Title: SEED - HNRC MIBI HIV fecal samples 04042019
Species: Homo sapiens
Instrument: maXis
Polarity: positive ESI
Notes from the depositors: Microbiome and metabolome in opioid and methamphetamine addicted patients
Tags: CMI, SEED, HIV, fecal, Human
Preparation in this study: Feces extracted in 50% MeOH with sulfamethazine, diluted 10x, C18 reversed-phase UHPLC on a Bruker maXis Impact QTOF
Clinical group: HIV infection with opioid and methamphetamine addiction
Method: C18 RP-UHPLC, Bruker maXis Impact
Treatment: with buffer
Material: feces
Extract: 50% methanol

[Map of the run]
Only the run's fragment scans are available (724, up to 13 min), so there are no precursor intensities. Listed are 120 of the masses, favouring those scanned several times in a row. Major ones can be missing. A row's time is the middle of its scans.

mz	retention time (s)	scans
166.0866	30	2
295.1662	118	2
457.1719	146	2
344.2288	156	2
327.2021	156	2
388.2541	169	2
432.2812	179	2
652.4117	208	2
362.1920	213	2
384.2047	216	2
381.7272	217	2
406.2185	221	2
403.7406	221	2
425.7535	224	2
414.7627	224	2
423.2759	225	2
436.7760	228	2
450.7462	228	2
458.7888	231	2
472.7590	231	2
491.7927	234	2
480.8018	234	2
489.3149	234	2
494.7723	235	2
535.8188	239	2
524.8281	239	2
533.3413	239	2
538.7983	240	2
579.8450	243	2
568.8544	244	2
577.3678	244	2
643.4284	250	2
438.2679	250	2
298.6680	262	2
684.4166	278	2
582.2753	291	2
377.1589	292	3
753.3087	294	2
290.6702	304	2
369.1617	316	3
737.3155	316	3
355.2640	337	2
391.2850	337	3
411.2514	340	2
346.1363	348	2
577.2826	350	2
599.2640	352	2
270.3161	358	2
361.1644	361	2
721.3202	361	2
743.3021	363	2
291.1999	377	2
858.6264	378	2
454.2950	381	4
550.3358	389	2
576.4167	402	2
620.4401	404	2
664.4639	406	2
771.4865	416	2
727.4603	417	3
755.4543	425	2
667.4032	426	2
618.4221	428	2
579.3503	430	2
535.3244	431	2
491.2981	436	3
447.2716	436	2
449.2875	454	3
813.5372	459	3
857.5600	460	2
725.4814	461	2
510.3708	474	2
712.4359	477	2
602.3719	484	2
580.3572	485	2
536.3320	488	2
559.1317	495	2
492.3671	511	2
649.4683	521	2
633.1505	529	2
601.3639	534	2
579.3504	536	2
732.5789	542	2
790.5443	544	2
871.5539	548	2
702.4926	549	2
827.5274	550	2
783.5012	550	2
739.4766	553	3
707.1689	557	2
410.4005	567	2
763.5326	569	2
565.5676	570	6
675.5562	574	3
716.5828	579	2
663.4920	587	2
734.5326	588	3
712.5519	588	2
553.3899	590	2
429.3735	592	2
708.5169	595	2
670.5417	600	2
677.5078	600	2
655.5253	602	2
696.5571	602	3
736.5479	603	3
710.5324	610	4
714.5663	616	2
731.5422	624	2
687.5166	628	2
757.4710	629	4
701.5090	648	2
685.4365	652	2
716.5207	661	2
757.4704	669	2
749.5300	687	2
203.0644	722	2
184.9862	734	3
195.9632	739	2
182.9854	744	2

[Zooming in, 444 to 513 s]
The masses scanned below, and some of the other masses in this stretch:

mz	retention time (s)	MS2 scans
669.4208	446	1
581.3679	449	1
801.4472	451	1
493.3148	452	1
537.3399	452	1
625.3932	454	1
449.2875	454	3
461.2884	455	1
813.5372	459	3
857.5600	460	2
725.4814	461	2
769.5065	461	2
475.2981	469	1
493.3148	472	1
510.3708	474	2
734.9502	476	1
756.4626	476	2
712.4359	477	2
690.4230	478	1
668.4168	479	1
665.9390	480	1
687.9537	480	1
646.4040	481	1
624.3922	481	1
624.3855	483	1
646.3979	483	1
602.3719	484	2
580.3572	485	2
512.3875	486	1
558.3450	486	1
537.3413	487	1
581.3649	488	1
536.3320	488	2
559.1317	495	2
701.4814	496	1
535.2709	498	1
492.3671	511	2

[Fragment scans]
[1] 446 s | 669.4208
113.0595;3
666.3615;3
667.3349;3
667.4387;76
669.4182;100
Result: Tentative composition C34H62NaO11+. Another ion of the same compound would help confirm this.

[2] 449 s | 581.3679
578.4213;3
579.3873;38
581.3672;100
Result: The ion is C30H54NaO9+. Another ion of the same compound would help confirm this.

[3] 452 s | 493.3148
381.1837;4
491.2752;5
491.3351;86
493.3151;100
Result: Tentative composition C26H46NaO7+. Another ion of the same compound would help confirm this.

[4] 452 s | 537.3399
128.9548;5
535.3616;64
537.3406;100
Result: Tentative composition C28H50NaO8+. Another ion of the same compound would help confirm this.

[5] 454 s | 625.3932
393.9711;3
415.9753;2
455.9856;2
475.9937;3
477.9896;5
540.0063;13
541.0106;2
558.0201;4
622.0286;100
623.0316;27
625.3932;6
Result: Tentative composition C34H57O10+. The call may need more than this one scan. Much of the strong signal is not assigned to this ion.

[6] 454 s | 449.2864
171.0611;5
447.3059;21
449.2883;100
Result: Tentative composition C24H42NaO6+. Another ion of the same compound would help confirm this.

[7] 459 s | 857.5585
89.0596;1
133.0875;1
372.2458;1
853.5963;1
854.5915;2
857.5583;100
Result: Tentative composition C44H82NaO14+. Another ion of the same compound would help confirm this.

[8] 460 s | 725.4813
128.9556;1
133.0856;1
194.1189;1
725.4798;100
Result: Tentative composition C38H70NaO11+. Another ion of the same compound would help confirm this.

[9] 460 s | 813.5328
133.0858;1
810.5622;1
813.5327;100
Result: Tentative composition C42H78NaO13+. Another ion of the same compound would help confirm this.

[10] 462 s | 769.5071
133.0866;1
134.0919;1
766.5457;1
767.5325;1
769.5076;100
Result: Tentative composition C40H74NaO12+. Another ion of the same compound would help confirm this.

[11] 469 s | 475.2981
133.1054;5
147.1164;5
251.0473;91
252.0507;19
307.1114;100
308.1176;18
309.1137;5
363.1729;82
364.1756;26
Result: C28H44O4P+; most likely C28H43O4P as [M+H]+. No structure assigned. Likely class: Organic phosphoric acids and derivatives.
Assigned peaks: 363.1729 C20H28O4P+ | 307.1114 C16H20O4P+ | 251.0473 C12H12O4P+ | 147.1164 C11H15+

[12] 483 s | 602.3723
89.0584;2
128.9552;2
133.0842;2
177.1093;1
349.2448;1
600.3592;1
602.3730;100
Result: Tentative composition C27H56NO13+. This scan alone may not settle the call.

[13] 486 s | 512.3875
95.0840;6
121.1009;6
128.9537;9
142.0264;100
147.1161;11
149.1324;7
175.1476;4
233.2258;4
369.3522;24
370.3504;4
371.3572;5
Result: C29H55NO4P+; most likely C29H54NO4P as [M+H]+. No structure assigned. Likely class: Steroids and steroid derivatives.
Structure candidates for C29H54NO4P [M+H]+, most likely first: CC(C)CCCC(C)C1CCC2C3CCC4CC(OP(=O)(O)OCCN)CCC4(C)C3CCC12C (in silico) 0.16 | none of these 0.84
Assigned peaks: 369.3522 C27H45+ | 233.2258 C17H29+ | 175.1476 C13H19+ | 149.1324 C11H17+ | 142.0264 C2H9NO4P+ | 121.1009 C9H13+

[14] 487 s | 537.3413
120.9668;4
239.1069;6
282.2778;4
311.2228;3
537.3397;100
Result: Likely siloxane background ion. This scan alone may not settle the call.

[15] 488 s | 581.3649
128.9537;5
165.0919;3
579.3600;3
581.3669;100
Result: Tentative composition C30H54NaO9+. Another ion of the same compound would help confirm this.

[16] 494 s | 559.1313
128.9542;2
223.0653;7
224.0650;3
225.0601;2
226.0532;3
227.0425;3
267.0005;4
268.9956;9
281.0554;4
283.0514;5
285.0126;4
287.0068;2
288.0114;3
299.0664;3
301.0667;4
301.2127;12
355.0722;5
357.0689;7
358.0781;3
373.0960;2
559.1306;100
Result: Likely siloxane background ion. This scan alone may not settle the call.

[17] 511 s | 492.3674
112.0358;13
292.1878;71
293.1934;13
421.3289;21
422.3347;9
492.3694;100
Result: C27H51NNaO5+; most likely C27H51NO5 as [M+Na]+. No structure assigned. Likely class: Carboxylic acids and derivatives.
Assigned peaks: 492.3694 precursor | 421.3289 C24H46NaO4+ loss of C3H5NO | 292.1878 C15H27NNaO3+

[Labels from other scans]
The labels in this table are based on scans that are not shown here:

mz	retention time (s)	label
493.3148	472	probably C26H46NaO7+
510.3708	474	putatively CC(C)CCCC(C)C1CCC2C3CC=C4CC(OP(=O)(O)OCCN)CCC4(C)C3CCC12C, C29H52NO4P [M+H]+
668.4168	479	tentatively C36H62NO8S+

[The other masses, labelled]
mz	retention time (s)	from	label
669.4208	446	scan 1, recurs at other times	tentatively C34H62NaO11+ (perhaps background, or a peak's tail)
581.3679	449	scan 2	probably C30H54NaO9+
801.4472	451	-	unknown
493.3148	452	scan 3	tentatively C26H46NaO7+
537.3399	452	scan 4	tentatively C28H50NaO8+
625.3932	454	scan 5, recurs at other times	tentatively C34H57O10+ (the spectrum may be mixed) (perhaps background, or a peak's tail)
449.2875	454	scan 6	tentatively C24H42NaO6+
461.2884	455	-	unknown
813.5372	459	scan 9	tentatively C42H78NaO13+
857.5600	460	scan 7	tentatively C44H82NaO14+
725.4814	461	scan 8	tentatively C38H70NaO11+
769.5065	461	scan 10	tentatively C40H74NaO12+
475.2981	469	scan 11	probably C28H43O4P [M+H]+
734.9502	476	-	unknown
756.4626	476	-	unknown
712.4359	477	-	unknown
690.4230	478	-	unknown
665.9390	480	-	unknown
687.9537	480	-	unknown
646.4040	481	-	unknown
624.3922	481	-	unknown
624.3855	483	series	probably a PEG-type polymer or detergent, one of a series with steps of C2H4O
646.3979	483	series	probably a PEG-type polymer or detergent, one of a series with steps of C2H4O
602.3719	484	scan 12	tentatively C27H56NO13+, in a PEG-type series, so probably a contaminant
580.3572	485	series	probably a PEG-type polymer or detergent, one of a series with steps of C2H4O
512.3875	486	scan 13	probably C29H54NO4P [M+H]+
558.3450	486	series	probably a PEG-type polymer or detergent, one of a series with steps of C2H4O
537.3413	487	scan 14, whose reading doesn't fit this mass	unknown
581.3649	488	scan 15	tentatively C30H54NaO9+
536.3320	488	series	probably a PEG-type polymer or detergent, one of a series with steps of C2H4O
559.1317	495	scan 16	probably a siloxane background ion
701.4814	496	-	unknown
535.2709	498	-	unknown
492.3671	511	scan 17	probably C27H51NO5 [M+Na]+